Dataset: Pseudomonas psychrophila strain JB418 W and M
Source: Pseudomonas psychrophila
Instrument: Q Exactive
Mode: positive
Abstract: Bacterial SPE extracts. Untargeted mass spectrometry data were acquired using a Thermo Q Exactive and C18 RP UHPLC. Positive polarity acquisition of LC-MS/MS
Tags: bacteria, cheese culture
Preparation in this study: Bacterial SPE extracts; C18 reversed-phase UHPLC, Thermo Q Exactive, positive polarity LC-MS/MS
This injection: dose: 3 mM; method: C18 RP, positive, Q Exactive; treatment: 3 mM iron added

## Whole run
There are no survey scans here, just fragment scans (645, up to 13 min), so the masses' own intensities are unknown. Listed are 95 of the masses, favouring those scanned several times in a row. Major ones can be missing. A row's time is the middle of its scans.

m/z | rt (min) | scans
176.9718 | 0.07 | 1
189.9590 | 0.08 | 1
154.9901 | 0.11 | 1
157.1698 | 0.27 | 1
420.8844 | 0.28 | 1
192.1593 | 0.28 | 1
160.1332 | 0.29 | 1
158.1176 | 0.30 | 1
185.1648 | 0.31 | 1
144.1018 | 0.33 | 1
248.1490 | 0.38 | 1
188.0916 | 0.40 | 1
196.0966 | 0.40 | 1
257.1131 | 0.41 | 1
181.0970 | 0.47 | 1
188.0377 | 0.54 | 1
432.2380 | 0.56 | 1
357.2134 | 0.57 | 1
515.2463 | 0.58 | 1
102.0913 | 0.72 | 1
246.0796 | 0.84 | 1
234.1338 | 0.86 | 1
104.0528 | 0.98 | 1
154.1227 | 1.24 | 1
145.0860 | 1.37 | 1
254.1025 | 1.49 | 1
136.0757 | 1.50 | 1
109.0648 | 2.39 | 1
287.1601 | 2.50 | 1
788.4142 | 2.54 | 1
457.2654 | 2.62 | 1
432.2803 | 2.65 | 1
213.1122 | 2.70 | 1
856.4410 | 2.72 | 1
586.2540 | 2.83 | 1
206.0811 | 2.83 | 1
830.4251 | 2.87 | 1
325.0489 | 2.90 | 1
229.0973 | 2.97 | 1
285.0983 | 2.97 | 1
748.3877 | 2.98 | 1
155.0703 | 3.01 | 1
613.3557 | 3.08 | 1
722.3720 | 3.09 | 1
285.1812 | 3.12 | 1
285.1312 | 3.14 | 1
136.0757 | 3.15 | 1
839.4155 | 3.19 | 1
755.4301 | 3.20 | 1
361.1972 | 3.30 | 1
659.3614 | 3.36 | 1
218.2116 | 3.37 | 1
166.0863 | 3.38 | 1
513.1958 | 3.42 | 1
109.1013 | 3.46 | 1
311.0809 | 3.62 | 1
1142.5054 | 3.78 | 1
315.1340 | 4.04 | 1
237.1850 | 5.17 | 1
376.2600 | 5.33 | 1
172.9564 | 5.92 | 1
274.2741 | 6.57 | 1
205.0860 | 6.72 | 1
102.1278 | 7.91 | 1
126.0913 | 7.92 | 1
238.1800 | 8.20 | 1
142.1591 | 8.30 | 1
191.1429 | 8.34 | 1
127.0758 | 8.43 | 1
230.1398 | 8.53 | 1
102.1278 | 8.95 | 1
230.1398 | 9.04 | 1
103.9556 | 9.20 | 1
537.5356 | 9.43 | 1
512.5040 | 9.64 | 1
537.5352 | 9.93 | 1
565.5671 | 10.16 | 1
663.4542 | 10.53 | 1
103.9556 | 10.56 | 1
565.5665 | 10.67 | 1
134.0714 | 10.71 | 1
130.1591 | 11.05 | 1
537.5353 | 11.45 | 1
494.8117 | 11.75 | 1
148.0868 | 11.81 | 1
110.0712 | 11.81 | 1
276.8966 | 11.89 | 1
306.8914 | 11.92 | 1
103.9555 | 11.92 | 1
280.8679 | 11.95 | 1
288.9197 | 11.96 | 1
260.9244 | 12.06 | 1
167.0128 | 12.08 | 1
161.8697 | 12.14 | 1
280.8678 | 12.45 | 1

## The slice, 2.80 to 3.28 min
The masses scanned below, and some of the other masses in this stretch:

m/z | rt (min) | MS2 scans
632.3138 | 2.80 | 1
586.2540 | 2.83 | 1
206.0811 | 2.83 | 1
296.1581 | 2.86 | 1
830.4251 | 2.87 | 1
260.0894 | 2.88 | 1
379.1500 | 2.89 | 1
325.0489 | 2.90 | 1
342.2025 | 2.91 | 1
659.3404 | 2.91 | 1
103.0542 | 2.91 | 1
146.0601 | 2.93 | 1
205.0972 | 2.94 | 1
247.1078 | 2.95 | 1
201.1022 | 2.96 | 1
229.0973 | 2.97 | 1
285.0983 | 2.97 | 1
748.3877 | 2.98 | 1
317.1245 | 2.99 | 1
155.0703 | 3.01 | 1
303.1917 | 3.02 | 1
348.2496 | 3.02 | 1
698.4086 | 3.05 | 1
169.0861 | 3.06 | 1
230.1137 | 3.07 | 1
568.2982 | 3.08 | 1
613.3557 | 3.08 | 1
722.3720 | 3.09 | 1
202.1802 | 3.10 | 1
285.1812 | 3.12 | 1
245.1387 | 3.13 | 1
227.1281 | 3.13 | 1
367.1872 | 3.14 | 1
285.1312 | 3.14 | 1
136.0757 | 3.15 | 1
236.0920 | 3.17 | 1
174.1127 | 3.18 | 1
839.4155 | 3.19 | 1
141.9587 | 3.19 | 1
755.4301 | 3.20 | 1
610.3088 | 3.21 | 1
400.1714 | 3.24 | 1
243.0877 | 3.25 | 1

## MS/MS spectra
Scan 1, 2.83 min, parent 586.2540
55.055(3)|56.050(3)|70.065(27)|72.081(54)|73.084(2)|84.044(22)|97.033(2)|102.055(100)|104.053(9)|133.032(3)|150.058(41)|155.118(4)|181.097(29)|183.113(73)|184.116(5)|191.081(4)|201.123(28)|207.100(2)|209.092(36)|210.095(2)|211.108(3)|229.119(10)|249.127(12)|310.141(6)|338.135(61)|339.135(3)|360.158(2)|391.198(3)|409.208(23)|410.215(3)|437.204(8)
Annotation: Best ion formula, uncertain: C25H40N5O9S+. Confidence 0.56.
Peak formulas, by exact mass:
437.204: C20H29N4O7+ (loss of C5H11NO2S)
409.208: C19H29N4O6+ (loss of C6H11NO3S)
338.135: C15H20N3O6+
229.119: C10H17N2O4+
209.092: C10H13N2O3+
201.123: C9H17N2O3+
191.081: C10H11N2O2+
183.113: C9H15N2O2+
181.097: C9H13N2O2+
150.058: C5H12NO2S+
104.053: C4H10NS+
102.055: C4H8NO2+
84.044: C4H6NO+
72.081: C4H10N+
70.065: C4H8N+
Possible structures for C25H39N5O9S [M+H]+ (probability):
CSCCC(NC(=O)C(NC(=O)C(CCC(=O)O)NC(=O)C1CCCN1C(=O)C1CCC(=O)N1)C(C)C)C(=O)O (in silico): 10%
something else: 90%

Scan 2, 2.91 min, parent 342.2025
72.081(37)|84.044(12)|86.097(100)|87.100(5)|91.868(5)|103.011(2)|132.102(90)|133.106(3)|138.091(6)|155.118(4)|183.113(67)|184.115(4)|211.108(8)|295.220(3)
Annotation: Ion C16H28N3O5+, likely [M+H]+ of C16H27N3O5; structure open. Confidence 0.82. Class: Carboxylic acids and derivatives.
Peak formulas, by exact mass:
211.108: C10H15N2O3+ (loss of C6H13NO2)
183.113: C9H15N2O2+ (loss of C7H13NO3)
138.091: C8H12NO+
132.102: C6H14NO2+
86.097: C5H12N+
84.044: C4H6NO+
72.081: C4H10N+
Possible structures for C16H27N3O5 [M+H]+ (probability):
CC(C)CC(NC(=O)C(NC(=O)C1CCC(=O)N1)C(C)C)C(=O)O (in silico): 9%
CCC(C)C(NC(=O)C(NC(=O)C1CCC(=O)N1)C(C)C)C(=O)O (in silico): 4%
something else: 87%

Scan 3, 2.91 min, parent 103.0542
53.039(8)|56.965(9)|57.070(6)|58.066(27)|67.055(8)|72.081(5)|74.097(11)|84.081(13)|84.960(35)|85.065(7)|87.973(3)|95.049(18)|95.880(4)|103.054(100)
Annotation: Small ions: 53.039 C4H5+.

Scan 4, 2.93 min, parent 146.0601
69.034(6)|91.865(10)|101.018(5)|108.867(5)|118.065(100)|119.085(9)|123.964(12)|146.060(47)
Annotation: Composition C9H8NO+; not identified further. This scan alone may not settle the call. Confidence 0.98.
Peak formulas, by exact mass:
146.060: C9H8NO+ precursor
118.065: C8H8N+ (loss of CO)
69.034: C4H5O+ (loss of C5H3N)

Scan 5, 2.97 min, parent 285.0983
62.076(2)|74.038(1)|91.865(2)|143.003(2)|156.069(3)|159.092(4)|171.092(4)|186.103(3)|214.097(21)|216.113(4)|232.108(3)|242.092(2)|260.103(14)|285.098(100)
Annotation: Small ions: 171.092 C11H11N2+, 159.092 C10H11N2+.

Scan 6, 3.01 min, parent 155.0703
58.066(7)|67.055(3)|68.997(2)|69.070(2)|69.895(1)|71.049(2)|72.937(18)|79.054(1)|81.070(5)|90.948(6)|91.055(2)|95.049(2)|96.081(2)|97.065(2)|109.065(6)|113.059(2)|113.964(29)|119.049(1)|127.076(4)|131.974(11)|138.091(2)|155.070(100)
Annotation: Composition C8H11O3+; not identified further.

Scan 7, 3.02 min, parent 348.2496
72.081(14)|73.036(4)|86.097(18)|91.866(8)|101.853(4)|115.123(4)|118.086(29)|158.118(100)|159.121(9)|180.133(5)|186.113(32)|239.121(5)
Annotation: Best ion formula, uncertain: C16H34N3O5+. Confidence 0.72.
Peak formulas, by exact mass:
186.113: C9H16NO3+ (loss of C7H18N2O2)
158.118: C8H16NO2+ (loss of C8H18N2O3)
118.086: C5H12NO2+
115.123: C6H15N2+
86.097: C5H12N+
72.081: C4H10N+

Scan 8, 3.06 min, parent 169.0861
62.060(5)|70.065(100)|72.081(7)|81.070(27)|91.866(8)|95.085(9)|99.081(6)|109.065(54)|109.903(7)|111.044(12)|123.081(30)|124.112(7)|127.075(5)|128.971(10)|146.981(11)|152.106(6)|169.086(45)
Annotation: Mass differences fit CH2O2 to 123.081, C2H4O2 to 109.065. Small ions: 127.075 C7H11O2+, 123.081 C8H11O+, 111.044 C6H7O2+, 109.065 C7H9O+, 99.081 C6H11O+, 95.085 C7H11+, 81.070 C6H9+, 62.060 C2H8NO+.

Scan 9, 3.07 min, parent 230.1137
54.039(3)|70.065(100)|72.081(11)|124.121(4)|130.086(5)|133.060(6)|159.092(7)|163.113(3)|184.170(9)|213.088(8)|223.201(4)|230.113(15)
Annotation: [M+H]+ of C9H15N3O4; a weak lead is prolylasparagine, NC(=O)CC(NC(=O)C1CCCN1)C(=O)O or something close to it. Confidence 0.66.
Peak formulas, by exact mass:
230.113: C9H16N3O4+ precursor
213.088: C9H13N2O4+ (loss of NH3)
133.060: C4H9N2O3+ (loss of C5H7NO)
130.086: C6H12NO2+ (loss of C3H4N2O2)
72.081: C4H10N+ (loss of C5H6N2O4)
70.065: C4H8N+ (loss of C5H8N2O4)

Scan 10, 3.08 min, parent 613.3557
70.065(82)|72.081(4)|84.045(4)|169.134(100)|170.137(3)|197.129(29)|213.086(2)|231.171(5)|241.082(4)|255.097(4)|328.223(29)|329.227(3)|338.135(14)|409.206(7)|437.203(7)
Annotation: Best ion formula, uncertain: C28H49N6O9+. The call may need more than this one scan. Confidence 0.72.
Peak formulas, by exact mass:
437.203: C20H29N4O7+ (loss of C8H20N2O2)
338.135: C15H20N3O6+
328.223: C16H30N3O4+
231.171: C11H23N2O3+
197.129: C10H17N2O2+
169.134: C9H17N2O+
84.045: C4H6NO+
70.065: C4H8N+

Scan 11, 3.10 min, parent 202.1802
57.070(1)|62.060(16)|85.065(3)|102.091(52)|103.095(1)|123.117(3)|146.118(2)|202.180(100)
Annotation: Tentatively 4-Hydroxy-1-(2-hydroxyethyl)-2,2,6,6-tetramethylpiperidine, CC1(C)CC(O)CC(C)(C)N1CCO (C11H23NO2, [M+H]+). Confidence 0.51.
Peak formulas, by exact mass:
202.180: C11H24NO2+ precursor
146.118: C7H16NO2+ (loss of C4H8)
123.117: C9H15+
102.091: C5H12NO+ (loss of C6H12O)
85.065: C5H9O+ (loss of C6H15NO)
62.060: C2H8NO+ (loss of C9H16O)
Possible structures for C11H23NO2 [M+H]+ (probability):
4-Hydroxy-1-(2-hydroxyethyl)-2,2,6,6-tetramethylpiperidine, CC1(C)CC(O)CC(C)(C)N1CCO: 51%
1-(2-hydroxyethyl)-2,2,5,6-tetramethylpiperidin-4-ol, CC1C(O)CC(C)(C)N(CCO)C1C: 4%
1-(2-hydroxyethyl)-2,2,5,5-tetramethylpiperidin-4-ol, CC1(C)CN(CCO)C(C)(C)CC1O: 4%
something else: 41%

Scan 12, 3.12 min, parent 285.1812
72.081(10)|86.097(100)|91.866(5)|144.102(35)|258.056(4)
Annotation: Best ion formula, uncertain: C14H25N2O4+. Another ion of the same compound would help confirm this. Confidence 0.77.
Peak formulas, by exact mass:
144.102: C7H14NO2+ (loss of C7H11NO2)
86.097: C5H12N+ (loss of C9H13NO4)
72.081: C4H10N+

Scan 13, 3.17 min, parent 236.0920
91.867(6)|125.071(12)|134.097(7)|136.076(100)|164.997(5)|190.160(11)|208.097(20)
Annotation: Ion C12H14NO4+, likely [M+H]+ of C12H13NO4; structure open. Confidence 0.75.
Peak formulas, by exact mass:
208.097: C11H14NO3+ (loss of CO)
136.076: C8H10NO+ (loss of C4H4O3)
134.097: C9H12N+ (loss of C3H2O4)

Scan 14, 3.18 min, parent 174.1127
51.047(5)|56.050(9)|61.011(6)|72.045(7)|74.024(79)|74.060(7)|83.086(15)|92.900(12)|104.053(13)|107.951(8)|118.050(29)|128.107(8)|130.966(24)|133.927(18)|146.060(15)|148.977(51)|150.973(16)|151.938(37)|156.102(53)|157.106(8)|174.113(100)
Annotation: Best ion formula, uncertain: C8H16NO3+. The call may need more than this one scan.

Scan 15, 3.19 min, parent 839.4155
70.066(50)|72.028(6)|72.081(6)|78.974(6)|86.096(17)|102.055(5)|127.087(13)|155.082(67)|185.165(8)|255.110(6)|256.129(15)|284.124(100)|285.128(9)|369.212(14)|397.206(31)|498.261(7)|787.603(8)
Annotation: Small ions: 155.082 C7H11N2O2+, 127.087 C6H11N2O+, 102.055 C4H8NO2+, 86.096 C5H12N+, 72.081 C4H10N+, 70.066 C4H8N+.

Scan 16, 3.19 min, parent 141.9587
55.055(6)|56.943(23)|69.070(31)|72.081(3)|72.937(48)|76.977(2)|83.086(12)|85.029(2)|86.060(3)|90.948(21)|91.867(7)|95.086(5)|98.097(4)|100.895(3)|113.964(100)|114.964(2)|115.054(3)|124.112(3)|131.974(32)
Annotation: Reads as inorganic or metal-containing ion. Confidence 0.80.

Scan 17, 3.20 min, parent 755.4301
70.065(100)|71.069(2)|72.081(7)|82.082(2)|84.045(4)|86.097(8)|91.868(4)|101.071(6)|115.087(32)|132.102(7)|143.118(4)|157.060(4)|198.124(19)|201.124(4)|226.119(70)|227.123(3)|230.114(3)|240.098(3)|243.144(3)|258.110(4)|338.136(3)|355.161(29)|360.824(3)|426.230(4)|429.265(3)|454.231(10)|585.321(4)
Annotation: Ion C34H59N8O11+, likely [M+H]+ of C34H58N8O11; structure open. Confidence 0.97.
Peak formulas, by exact mass:
454.231: C20H32N5O7+
355.161: C15H23N4O6+
258.110: C11H12N7O+
226.119: C10H16N3O3+
201.124: C9H17N2O3+
198.124: C9H16N3O2+
143.118: C7H15N2O+
132.102: C6H14NO2+
115.087: C5H11N2O+
101.071: C4H9N2O+
86.097: C5H12N+
72.081: C4H10N+
70.065: C4H8N+

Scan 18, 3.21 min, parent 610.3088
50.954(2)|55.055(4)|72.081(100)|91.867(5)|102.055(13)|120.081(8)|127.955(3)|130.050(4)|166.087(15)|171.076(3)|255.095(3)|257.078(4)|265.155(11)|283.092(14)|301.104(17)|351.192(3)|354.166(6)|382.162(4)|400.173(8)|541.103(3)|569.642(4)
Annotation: Small ions: 166.087 C9H12NO2+, 120.081 C8H10N+, 102.055 C4H8NO2+, 72.081 C4H10N+.

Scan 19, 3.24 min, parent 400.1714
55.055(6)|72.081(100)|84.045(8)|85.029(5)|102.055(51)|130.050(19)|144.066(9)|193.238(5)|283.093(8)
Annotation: Best ion formula, uncertain: C17H26N3O8+. Confidence 0.79.
Peak formulas, by exact mass:
283.093: C12H15N2O6+ (loss of C5H11NO2)
144.066: C6H10NO3+
130.050: C5H8NO3+
102.055: C4H8NO2+
85.029: C4H5O2+
84.045: C4H6NO+
72.081: C4H10N+
55.055: C4H7+

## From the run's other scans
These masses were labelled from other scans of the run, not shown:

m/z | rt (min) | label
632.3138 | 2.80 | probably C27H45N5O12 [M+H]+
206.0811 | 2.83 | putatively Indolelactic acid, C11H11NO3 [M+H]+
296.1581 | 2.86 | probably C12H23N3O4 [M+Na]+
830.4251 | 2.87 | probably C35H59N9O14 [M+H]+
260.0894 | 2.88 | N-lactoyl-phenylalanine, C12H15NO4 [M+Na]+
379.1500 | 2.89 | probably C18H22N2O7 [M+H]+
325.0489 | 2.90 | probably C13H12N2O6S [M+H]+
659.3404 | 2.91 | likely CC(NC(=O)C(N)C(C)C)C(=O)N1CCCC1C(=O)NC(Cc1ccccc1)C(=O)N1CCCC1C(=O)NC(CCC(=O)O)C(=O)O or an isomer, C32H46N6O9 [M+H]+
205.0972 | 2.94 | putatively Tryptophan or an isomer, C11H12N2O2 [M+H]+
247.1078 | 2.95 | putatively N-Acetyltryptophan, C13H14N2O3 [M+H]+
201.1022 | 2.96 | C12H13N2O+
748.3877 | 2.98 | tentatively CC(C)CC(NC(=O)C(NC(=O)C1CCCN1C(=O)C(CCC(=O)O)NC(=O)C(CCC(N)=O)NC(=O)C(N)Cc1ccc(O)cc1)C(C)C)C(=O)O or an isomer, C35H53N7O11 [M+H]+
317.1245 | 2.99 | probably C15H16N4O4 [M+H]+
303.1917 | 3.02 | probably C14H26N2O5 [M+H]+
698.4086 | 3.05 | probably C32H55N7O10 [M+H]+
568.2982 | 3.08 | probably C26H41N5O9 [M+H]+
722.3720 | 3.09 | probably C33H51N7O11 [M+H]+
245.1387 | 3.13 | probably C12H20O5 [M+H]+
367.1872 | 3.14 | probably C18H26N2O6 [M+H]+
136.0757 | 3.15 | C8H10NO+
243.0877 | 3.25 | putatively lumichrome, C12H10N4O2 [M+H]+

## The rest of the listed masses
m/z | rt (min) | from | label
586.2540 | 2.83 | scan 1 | tentatively C25H40N5O9S+
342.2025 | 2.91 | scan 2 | probably C16H27N3O5 [M+H]+
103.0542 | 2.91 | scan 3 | unassigned
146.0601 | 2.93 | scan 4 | probably C9H8NO+
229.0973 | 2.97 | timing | probably [M+H-H2O]+ of the molecule that gives 247.1078 (putatively N-Acetyltryptophan)
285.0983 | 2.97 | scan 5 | unassigned
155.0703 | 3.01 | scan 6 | probably C8H11O3+
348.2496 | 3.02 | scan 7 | tentatively C16H34N3O5+
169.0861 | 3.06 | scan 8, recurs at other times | unassigned (perhaps background, or a peak's tail)
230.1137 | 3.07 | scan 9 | tentatively prolylasparagine or an isomer, C9H15N3O4 [M+H]+
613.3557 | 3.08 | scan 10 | tentatively C28H49N6O9+
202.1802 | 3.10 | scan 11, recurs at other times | tentatively 4-Hydroxy-1-(2-hydroxyethyl)-2,2,6,6-tetramethylpiperidine, C11H23NO2 [M+H]+, usually a lab contaminant (perhaps background, or a peak's tail)
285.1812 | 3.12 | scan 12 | tentatively C14H25N2O4+
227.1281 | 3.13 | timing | probably [M+H-H2O]+ of the molecule that gives 245.1387 (C12H20O5)
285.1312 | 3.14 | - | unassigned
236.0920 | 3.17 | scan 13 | probably C12H13NO4 [M+H]+
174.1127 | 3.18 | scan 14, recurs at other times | tentatively C8H16NO3+ (perhaps background, or a peak's tail)
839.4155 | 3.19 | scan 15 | unassigned
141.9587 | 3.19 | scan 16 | probably an inorganic or metal-containing ion
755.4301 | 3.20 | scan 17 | probably C34H58N8O11 [M+H]+
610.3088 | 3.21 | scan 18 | unassigned
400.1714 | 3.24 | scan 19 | tentatively C17H26N3O8+

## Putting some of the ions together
- At 2.95 min, 2 masses probably come from one molecule, putatively N-Acetyltryptophan (C13H14N2O3): 247.1078 [M+H]+ and 229.0973 [M+H-H2O]+.
- At 3.13 min, 2 masses probably come from one molecule, C12H20O5: 245.1387 [M+H]+ and 227.1281 [M+H-H2O]+.